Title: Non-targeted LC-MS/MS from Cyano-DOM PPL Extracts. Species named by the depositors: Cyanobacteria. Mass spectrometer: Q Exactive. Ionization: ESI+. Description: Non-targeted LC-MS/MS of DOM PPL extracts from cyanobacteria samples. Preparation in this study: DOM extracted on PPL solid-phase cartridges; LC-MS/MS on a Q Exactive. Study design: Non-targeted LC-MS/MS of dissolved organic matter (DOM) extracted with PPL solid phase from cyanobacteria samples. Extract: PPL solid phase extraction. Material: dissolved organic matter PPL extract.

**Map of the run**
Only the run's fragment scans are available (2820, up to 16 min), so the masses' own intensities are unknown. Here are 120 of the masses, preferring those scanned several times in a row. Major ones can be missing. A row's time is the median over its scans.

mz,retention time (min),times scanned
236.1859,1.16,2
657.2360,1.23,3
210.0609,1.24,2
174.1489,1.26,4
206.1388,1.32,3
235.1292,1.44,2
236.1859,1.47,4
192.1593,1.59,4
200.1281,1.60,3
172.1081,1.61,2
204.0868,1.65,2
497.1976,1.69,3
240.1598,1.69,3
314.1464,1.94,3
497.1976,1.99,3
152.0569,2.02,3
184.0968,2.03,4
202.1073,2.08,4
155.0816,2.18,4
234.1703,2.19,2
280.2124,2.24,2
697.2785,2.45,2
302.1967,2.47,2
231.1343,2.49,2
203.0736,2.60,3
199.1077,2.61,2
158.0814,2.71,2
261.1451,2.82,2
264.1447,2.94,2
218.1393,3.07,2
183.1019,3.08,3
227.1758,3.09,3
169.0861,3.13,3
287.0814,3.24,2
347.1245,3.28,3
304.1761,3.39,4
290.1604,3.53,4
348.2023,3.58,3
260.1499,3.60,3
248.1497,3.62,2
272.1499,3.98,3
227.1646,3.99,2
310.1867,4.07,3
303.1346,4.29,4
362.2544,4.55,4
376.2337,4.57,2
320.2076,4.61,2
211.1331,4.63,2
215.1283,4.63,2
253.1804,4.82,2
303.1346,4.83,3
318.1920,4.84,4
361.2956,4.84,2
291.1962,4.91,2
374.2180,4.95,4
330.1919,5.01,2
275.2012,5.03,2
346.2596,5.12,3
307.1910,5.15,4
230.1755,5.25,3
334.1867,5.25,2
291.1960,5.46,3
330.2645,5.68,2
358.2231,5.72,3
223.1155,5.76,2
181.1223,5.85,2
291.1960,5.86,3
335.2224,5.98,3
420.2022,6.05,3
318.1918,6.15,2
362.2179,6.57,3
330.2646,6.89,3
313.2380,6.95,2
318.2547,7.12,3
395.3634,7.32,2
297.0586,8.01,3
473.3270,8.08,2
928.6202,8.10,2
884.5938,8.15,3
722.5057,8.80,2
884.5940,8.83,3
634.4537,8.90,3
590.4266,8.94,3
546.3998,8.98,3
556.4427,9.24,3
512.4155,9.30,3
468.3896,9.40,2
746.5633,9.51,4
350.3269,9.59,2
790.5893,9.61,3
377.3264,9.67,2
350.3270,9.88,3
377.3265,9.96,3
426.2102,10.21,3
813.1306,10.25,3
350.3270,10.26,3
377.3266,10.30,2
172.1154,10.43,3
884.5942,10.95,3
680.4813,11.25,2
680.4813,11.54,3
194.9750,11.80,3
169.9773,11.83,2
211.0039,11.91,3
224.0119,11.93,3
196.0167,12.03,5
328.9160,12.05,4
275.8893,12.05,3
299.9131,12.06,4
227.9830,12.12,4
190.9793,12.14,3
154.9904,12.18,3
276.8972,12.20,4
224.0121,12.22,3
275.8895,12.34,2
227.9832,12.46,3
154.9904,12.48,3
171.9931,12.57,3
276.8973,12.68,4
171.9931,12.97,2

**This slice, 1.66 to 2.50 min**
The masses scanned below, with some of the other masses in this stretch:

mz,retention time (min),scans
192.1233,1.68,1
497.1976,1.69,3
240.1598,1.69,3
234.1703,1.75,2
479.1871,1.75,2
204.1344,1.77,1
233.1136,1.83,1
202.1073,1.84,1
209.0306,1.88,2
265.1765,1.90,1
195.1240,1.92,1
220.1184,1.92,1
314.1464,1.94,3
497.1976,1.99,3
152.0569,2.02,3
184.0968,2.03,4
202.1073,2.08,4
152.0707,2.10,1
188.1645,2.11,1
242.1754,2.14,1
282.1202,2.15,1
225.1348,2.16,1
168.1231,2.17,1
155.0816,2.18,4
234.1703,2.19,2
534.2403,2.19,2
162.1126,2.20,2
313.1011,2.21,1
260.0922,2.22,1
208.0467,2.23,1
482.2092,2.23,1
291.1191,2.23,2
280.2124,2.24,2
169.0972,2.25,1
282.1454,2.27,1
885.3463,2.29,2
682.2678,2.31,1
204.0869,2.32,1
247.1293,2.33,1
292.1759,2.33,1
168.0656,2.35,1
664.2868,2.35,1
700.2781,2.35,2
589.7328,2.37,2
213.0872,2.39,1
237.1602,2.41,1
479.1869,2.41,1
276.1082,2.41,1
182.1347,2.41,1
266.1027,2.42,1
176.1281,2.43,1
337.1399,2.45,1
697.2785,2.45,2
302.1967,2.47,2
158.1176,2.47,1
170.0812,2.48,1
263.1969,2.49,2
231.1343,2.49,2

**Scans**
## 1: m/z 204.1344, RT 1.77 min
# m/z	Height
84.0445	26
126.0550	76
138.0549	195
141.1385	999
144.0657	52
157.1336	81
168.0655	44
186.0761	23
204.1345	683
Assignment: Candidate ion formulas, none certain: C8H18N3O3+ 0.53. Assuming C8H18N3O3+: fragment formulas: 144.0657 C6H10NO3+, 126.0550 C6H8NO2+. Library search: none.

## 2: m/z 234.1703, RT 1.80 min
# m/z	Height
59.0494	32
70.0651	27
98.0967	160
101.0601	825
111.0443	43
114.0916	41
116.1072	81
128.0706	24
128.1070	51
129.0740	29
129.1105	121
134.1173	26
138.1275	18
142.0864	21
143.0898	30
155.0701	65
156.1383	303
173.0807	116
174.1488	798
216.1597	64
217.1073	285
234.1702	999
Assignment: C11H24NO4+; most likely C11H23NO4 as [M+H]+. No structure assigned. Estimated probability 0.96. Class: Carboxylic acids and derivatives.
Fragment ions: 98.0967 = C6H12N+ | 101.0601 = C5H9O2+ | 111.0443 = C6H7O2+ | 114.0916 = C6H12NO+ | 116.1072 = C6H14NO+ | 128.1070 = C7H14NO+ | 156.1383 = C9H18NO+ loss of C2H6O3 | 174.1488 = C9H20NO2+ loss of C2H4O2 | 216.1597 = C11H22NO3+ loss of H2O | 234.1702 = precursor

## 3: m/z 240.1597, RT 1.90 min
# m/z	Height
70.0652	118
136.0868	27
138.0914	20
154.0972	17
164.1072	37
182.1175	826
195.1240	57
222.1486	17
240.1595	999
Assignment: C13H22NO3+; most likely C13H21NO3 as [M+H]+. No structure assigned. Estimated probability 0.95.
Fragment ions: 70.0652 = C4H8N+ | 164.1072 = C10H14NO+ loss of C3H8O2 | 182.1175 = C10H16NO2+ loss of C3H6O | 240.1595 = precursor

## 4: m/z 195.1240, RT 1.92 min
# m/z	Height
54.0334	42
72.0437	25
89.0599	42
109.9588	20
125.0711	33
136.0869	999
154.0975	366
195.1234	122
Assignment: The ion is C9H15N4O+. Estimated probability 0.96.
Fragment ions: 54.0334 = C3H4N+ | 136.0869 = C7H10N3+ loss of C2H5NO | 154.0975 = C7H12N3O+ loss of C2H3N | 195.1234 = precursor

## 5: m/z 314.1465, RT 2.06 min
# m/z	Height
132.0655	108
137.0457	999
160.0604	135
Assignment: Tentative composition C12H20N5O5+. Estimated probability 0.61.
Fragment ions: 132.0655 = C5H10NO3+ | 160.0604 = C6H10NO4+

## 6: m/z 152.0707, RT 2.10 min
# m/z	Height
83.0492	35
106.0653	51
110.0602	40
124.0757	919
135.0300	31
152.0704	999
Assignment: The ion is C8H10NO2+. Estimated probability 1.00. Class: Pyridines and derivatives.
Fragment ions: 106.0653 = C7H8N+ loss of CH2O2 | 110.0602 = C6H8NO+ loss of C2H2O | 124.0757 = C7H10NO+ loss of CO | 152.0704 = precursor

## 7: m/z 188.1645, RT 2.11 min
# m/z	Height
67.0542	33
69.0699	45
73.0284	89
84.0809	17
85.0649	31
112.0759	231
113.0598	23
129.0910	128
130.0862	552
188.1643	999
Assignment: C10H22NO2+; most likely C10H22NO2 as [M]+. No structure assigned. Estimated probability 0.86.
Fragment ions: 67.0542 = C5H7+ | 69.0699 = C5H9+ | 73.0284 = C3H5O2+ | 85.0649 = C5H9O+ | 129.0910 = C7H13O2+ loss of C3H9N | 130.0862 = C6H12NO2+ loss of C4H10 | 188.1643 = precursor

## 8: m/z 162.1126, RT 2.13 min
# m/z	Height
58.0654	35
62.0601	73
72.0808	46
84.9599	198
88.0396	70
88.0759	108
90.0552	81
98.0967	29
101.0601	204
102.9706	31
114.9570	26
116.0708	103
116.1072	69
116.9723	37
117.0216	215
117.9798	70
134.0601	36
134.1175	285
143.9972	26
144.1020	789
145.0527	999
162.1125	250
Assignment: The ion is C7H16NO3+. Estimated probability 0.99.
Fragment ions: 62.0601 = C2H8NO+ | 72.0808 = C4H10N+ loss of C3H6O3 | 88.0396 = C3H6NO2+ loss of C4H10O | 88.0759 = C4H10NO+ loss of C3H6O2 | 90.0552 = C3H8NO2+ loss of C4H8O | 101.0601 = C5H9O2+ loss of C2H7NO | 116.0708 = C5H10NO2+ loss of C2H6O | 116.1072 = C6H14NO+ loss of CH2O2 | 134.1175 = C6H16NO2+ loss of CO | 144.1020 = C7H14NO2+ loss of H2O | 162.1125 = precursor

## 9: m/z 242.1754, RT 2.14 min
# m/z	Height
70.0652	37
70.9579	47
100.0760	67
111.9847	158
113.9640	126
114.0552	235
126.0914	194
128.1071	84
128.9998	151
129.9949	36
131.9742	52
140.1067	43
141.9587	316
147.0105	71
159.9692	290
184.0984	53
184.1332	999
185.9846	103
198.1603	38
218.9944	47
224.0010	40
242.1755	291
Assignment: C13H24NO3+; most likely C13H23NO3 as [M+H]+. No structure assigned. Estimated probability 0.86.
Fragment ions: 100.0760 = C5H10NO+ | 114.0552 = C5H8NO2+ | 126.0914 = C7H12NO+ | 128.1071 = C7H14NO+ | 140.1067 = C8H14NO+ | 184.1332 = C10H18NO2+ loss of C3H6O | 242.1755 = precursor

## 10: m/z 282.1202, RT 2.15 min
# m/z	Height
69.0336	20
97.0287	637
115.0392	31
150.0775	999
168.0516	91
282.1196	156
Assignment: The ion is C11H16N5O4+. Estimated probability 1.00. Class: Purine nucleosides.
Fragment ions: 97.0287 = C5H5O2+ | 150.0775 = C6H8N5+ | 168.0516 = C5H6N5O2+ | 282.1196 = precursor

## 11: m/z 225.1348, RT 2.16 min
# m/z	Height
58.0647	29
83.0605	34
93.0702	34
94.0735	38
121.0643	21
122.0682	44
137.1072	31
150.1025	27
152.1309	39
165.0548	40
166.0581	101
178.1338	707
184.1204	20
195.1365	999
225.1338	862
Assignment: Candidate ion formulas, none certain: C10H17N4O2+ 0.39. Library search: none.

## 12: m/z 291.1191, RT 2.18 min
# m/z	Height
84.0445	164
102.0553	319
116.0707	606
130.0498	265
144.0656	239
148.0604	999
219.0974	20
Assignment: [M+H]+ of C11H18N2O7; a weak lead is CC(O)C(=O)NC(C)C(=O)NC(CCC(=O)O)C(=O)O or something close to it. Estimated probability 0.69. Class: Carboxylic acids and derivatives.
Fragment ions: 84.0445 = C4H6NO+ | 102.0553 = C4H8NO2+ | 116.0707 = C5H10NO2+ | 130.0498 = C5H8NO3+ | 144.0656 = C6H10NO3+ | 148.0604 = C5H10NO4+

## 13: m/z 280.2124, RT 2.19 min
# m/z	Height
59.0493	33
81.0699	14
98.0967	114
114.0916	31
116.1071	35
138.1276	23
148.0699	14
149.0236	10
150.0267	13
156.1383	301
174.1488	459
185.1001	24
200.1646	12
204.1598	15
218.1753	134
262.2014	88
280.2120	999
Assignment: C13H30NO5+; most likely C13H29NO5 as [M+H]+. No structure assigned. Estimated probability 0.98.
Fragment ions: 59.0493 = C3H7O+ | 98.0967 = C6H12N+ | 114.0916 = C6H12NO+ | 116.1071 = C6H14NO+ | 138.1276 = C9H16N+ | 174.1488 = C9H20NO2+ | 218.1753 = C11H24NO3+ loss of C2H6O2 | 262.2014 = C13H28NO4+ loss of H2O | 280.2120 = precursor

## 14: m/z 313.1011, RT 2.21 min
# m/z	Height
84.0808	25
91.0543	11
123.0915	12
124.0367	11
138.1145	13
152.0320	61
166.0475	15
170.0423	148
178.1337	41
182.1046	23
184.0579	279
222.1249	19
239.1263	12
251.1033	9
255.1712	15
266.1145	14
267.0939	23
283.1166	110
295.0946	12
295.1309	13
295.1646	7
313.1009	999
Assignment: Appears at about the same time as scan 12, and the two masses fit one molecule, C11H18N2O7, as [M+H]+ there and [M+Na]+ here. So this ion is probably C11H18N2NaO7+.
Fragment ions: 84.0808 = C5H10N+ | 123.0915 = C7H11N2+ | 152.0320 = C5H7NNaO3+ | 166.0475 = C6H9NNaO3+ | 170.0423 = C5H9NNaO4+ | 184.0579 = C6H11NNaO4+ | 267.0939 = C10H16N2NaO5+ loss of CH2O2 | 313.1009 = precursor

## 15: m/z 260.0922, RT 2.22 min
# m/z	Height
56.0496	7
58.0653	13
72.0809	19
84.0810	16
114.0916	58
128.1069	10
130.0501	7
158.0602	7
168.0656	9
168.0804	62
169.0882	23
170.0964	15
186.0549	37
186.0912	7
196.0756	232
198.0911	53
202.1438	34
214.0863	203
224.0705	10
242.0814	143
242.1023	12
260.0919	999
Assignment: C14H14NO4+; most likely C14H13NO4 as [M+H]+. No structure assigned. Estimated probability 0.92.
Possible structures for C14H13NO4 [M+H]+ (probability): O=C(O)c1cccc2c1NC(C(=O)O)C1CC=CC21: 0.11 | something else: 0.89
Fragment ions: 58.0653 = C3H8N+ | 168.0804 = C12H10N+ loss of C2H4O4 | 170.0964 = C12H12N+ loss of C2H2O4 | 186.0549 = C11H8NO2+ loss of C3H6O2 | 196.0756 = C13H10NO+ loss of CH2O2 + H2O | 198.0911 = C13H12NO+ loss of CH2O3 | 214.0863 = C13H12NO2+ loss of CH2O2 | 224.0705 = C14H10NO2+ loss of 2 H2O | 242.0814 = C14H12NO3+ loss of H2O | 260.0919 = precursor

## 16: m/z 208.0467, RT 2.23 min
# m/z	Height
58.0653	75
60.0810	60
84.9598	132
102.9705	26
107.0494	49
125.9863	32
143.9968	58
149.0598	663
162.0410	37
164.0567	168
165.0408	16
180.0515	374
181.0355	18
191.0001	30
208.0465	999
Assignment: The ion is C7H6N5O3+.

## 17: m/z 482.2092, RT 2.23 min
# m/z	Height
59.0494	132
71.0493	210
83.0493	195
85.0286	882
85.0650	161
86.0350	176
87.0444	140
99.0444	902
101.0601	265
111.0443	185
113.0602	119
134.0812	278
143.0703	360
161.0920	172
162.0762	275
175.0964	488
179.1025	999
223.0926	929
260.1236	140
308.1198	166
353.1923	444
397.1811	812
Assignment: Fragments with one fitting formula: 161.0920 C6H13N2O3+, 134.0812 C5H12NO3+, 113.0602 C6H9O2+, 87.0444 C4H7O2+, 85.0286 C4H5O2+, 59.0494 C3H7O+. No formula scored well. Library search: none.

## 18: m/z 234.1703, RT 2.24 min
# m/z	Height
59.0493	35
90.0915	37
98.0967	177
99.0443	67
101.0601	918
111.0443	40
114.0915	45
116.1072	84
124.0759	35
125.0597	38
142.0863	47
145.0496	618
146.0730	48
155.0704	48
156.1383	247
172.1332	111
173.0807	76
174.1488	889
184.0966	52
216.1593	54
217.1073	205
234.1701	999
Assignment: The ion is C11H24NO4+. Estimated probability 0.94.
Fragment ions: 98.0967 = C6H12N+ | 99.0443 = C5H7O2+ | 101.0601 = C5H9O2+ | 111.0443 = C6H7O2+ | 114.0915 = C6H12NO+ | 116.1072 = C6H14NO+ | 125.0597 = C7H9O2+ | 156.1383 = C9H18NO+ loss of C2H6O3 | 172.1332 = C9H18NO2+ loss of C2H6O2 | 174.1488 = C9H20NO2+ loss of C2H4O2 | 216.1593 = C11H22NO3+ loss of H2O | 234.1701 = precursor

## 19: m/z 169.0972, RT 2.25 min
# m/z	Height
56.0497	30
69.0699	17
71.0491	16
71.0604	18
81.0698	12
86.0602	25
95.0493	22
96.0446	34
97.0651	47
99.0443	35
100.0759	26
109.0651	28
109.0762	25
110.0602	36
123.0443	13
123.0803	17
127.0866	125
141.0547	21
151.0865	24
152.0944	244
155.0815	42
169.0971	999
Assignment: C8H13N2O2+; most likely C8H12N2O2 as [M+H]+. No structure assigned. Estimated probability 0.88.
Possible structures for C8H12N2O2 [M+H]+ (probability): 2,3,5,6-tetramethyl-4-oxidopyrazin-1-ium 1-oxide, Cc1c(C)[n+](=O)c(C)c(C)n1[O-]: 0.18 | 6-ethyl-4-methoxy-2-methyl-1-oxidopyrimidin-1-ium, CCc1cc(OC)nc(C)[n+]1[O-]: 0.03 | something else: 0.79
Fragment ions: 56.0497 = C3H6N+ | 69.0699 = C5H9+ | 71.0491 = C4H7O+ loss of C4H6N2O | 71.0604 = C3H7N2+ loss of C5H6O2 | 81.0698 = C6H9+ loss of C2H4N2O2 | 86.0602 = C4H8NO+ loss of C4H5NO | 95.0493 = C6H7O+ loss of C2H6N2O | 96.0446 = C5H6NO+ loss of C3H7NO | 97.0651 = C6H9O+ loss of C2H4N2O | 99.0443 = C5H7O2+ loss of C3H6N2 | 100.0759 = C5H10NO+ loss of C3H3NO | 109.0651 = C7H9O+ loss of CH4N2O | 109.0762 = C6H9N2+ loss of C2H4O2 | 110.0602 = C6H8NO+ loss of C2H5NO | 123.0443 = C7H7O2+ loss of CH6N2 | 127.0866 = C6H11N2O+ loss of C2H2O | 151.0865 = C8H11N2O+ loss of H2O | 152.0944 = C8H12N2O+• | 155.0815 = C7H11N2O2+ loss of CH2 | 169.0971 = precursor

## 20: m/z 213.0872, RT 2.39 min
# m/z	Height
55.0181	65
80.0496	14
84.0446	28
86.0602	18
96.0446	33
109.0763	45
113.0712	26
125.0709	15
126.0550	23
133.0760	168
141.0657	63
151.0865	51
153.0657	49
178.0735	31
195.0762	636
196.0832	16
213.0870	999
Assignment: The ion is C9H13N2O4+. Estimated probability 0.99.
Fragment ions: 55.0181 = C3H3O+ | 84.0446 = C4H6NO+ | 96.0446 = C5H6NO+ | 109.0763 = C6H9N2+ | 113.0712 = C5H9N2O+ | 133.0760 = C8H9N2+ loss of CH4O4 | 141.0657 = C6H9N2O2+ loss of C3H4O2 | 151.0865 = C8H11N2O+ loss of CH2O3 | 153.0657 = C7H9N2O2+ loss of C2H4O2 | 195.0762 = C9H11N2O3+ loss of H2O | 213.0870 = precursor

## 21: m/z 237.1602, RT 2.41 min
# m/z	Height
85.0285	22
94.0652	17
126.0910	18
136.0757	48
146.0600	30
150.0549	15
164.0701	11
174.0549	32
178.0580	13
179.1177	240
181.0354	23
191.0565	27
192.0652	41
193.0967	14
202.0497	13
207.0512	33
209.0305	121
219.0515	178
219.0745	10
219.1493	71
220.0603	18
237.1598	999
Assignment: Precursor loses H2O to 219.1493. Fragments with one fitting formula: 94.0652 C6H8N+, 85.0285 C4H5O2+. No formula scored well. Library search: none.

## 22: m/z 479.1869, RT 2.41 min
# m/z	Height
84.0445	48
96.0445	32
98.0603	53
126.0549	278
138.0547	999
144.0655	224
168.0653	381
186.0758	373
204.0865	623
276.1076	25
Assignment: The ion is C19H31N2O12+. Estimated probability 1.00. Class: Organooxygen compounds.
Fragment ions: 84.0445 = C4H6NO+ | 98.0603 = C5H8NO+ | 126.0549 = C6H8NO2+ | 138.0547 = C7H8NO2+ | 144.0655 = C6H10NO3+ | 168.0653 = C8H10NO3+ | 186.0758 = C8H12NO4+ | 204.0865 = C8H14NO5+

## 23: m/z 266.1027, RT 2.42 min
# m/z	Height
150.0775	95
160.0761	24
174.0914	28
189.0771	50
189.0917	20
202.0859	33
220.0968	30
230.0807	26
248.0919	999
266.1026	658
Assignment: The ion is C13H16NO5+. Estimated probability 0.99.
Possible structures for C13H15NO5 [M+H]+ (probability): CC12C=CC3(O1)C(C(=O)N1CCCOC13)C2C(=O)O: 0.33 | Pyranterrone F, CCCC=Cc1oc2c(c(=O)c1O)C(=O)NC2CO: 0.07 | something else: 0.60
Fragment ions: 189.0771 = C8H13O5+ loss of C5H3N | 248.0919 = C13H14NO4+ loss of H2O | 266.1026 = precursor

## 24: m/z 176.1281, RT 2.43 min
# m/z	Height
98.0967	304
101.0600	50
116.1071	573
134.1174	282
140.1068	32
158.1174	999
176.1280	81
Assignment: C8H18NO3+; most likely C8H17NO3 as [M+H]+. No structure assigned. Estimated probability 0.99.
Possible structures for C8H17NO3 [M+H]+ (probability): N,N-bis(2-hydroxypropyl)acetamide, CC(=O)N(CC(C)O)CC(C)O: 0.12 | something else: 0.88
Fragment ions: 98.0967 = C6H12N+ loss of C2H6O3 | 101.0600 = C5H9O2+ loss of C3H9NO | 116.1071 = C6H14NO+ loss of C2H4O2 | 134.1174 = C6H16NO2+ loss of C2H2O | 158.1174 = C8H16NO2+ loss of H2O | 176.1280 = precursor

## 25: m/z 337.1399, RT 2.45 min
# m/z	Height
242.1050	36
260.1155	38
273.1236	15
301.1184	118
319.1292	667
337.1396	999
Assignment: C16H21N2O6+; most likely C16H20N2O6 as [M+H]+. No structure assigned. Estimated probability 0.90.
Fragment ions: 301.1184 = C16H17N2O4+ loss of 2 H2O | 319.1292 = C16H19N2O5+ loss of H2O | 337.1396 = precursor

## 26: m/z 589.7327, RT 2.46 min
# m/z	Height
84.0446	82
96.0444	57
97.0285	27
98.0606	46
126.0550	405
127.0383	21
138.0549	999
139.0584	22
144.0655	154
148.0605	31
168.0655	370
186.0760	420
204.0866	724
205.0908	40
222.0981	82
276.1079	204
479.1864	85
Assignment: Fragments with one fitting formula: 144.0655 C6H10NO3+, 84.0446 C4H6NO+. No formula scored well. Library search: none.

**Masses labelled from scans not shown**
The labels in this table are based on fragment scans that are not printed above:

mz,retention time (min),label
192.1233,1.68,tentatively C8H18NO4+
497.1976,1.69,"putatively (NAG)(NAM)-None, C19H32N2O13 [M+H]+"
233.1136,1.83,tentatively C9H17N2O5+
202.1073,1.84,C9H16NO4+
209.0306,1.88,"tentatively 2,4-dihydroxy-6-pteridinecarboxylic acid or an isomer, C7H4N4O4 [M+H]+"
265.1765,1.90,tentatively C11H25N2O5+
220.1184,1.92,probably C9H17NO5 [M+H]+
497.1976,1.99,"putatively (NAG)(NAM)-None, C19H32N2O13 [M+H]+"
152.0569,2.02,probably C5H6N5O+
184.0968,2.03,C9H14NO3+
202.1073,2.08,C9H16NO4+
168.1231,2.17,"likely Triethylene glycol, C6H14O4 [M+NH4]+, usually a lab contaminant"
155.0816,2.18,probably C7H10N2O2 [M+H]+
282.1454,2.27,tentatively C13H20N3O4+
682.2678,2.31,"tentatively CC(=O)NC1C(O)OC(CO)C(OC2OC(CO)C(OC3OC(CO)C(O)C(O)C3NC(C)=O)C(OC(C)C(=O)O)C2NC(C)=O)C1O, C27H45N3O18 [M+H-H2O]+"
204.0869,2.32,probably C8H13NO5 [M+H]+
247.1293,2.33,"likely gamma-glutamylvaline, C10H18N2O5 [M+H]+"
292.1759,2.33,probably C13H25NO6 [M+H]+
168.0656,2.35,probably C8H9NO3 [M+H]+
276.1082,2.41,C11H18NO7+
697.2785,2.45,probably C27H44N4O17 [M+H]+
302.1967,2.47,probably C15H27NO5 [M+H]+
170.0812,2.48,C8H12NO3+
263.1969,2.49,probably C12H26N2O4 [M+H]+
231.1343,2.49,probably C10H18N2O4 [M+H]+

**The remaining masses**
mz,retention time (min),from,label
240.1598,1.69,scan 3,probably C13H21NO3 [M+H]+
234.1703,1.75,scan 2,probably C11H23NO4 [M+H]+
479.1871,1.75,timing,probably [M+H-H2O]+ of the molecule that gives 497.1976 (putatively (NAG)(NAM)-None)
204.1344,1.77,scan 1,unlabelled
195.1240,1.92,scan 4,C9H15N4O+
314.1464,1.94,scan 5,tentatively C12H20N5O5+
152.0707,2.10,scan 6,C8H10NO2+
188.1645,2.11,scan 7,probably C10H22NO2 [M]+
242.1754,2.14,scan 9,probably C13H23NO3 [M+H]+
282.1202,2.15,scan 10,C11H16N5O4+
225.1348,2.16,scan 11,unlabelled
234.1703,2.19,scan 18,C11H24NO4+
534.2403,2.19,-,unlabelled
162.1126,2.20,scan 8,C7H16NO3+
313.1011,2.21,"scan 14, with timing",probably [M+Na]+ of the molecule that gives 291.1191 (tentatively CC(O)C(=O)NC(C)C(=O)NC(CCC(=O)O)C(=O)O or an isomer)
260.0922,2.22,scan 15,probably C14H13NO4 [M+H]+
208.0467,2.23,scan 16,probably C7H6N5O3+
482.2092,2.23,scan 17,unlabelled
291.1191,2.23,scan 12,"tentatively CC(O)C(=O)NC(C)C(=O)NC(CCC(=O)O)C(=O)O or an isomer, C11H18N2O7 [M+H]+"
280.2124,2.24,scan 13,probably C13H29NO5 [M+H]+
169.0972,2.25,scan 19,probably C8H12N2O2 [M+H]+
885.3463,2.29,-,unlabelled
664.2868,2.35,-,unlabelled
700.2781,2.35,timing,probably [M+H]+ of the molecule that gives 682.2678 (C27H45N3O18)
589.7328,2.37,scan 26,unlabelled
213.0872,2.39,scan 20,C9H13N2O4+
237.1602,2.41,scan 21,unlabelled
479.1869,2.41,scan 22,C19H31N2O12+
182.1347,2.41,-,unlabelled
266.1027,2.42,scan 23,C13H16NO5+
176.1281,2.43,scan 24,probably C8H17NO3 [M+H]+
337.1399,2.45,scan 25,probably C16H20N2O6 [M+H]+
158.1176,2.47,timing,probably [M+H-H2O]+ of the molecule that gives 176.1281 (C8H17NO3)

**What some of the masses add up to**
- At 1.69 min, 2 masses probably come from one molecule, putatively (NAG)(NAM)-None (C19H32N2O13): 497.1976 [M+H]+ and 479.1871 [M+H-H2O]+.
- At 2.23 min, 2 masses probably come from one molecule, tentatively CC(O)C(=O)NC(C)C(=O)NC(CCC(=O)O)C(=O)O or an isomer (C11H18N2O7): 291.1191 [M+H]+ and 313.1011 [M+Na]+.
- At 2.31 min, 2 masses probably come from one molecule, tentatively CC(=O)NC1C(O)OC(CO)C(OC2OC(CO)C(OC3OC(CO)C(O)C(O)C3NC(C)=O)C(OC(C)C(=O)O)C2NC(C)=O)C1O (C27H45N3O18): 682.2678 [M+H-H2O]+ and 700.2781 [M+H]+.
- At 2.43 min, 2 masses probably come from one molecule, C8H17NO3: 176.1281 [M+H]+ and 158.1176 [M+H-H2O]+.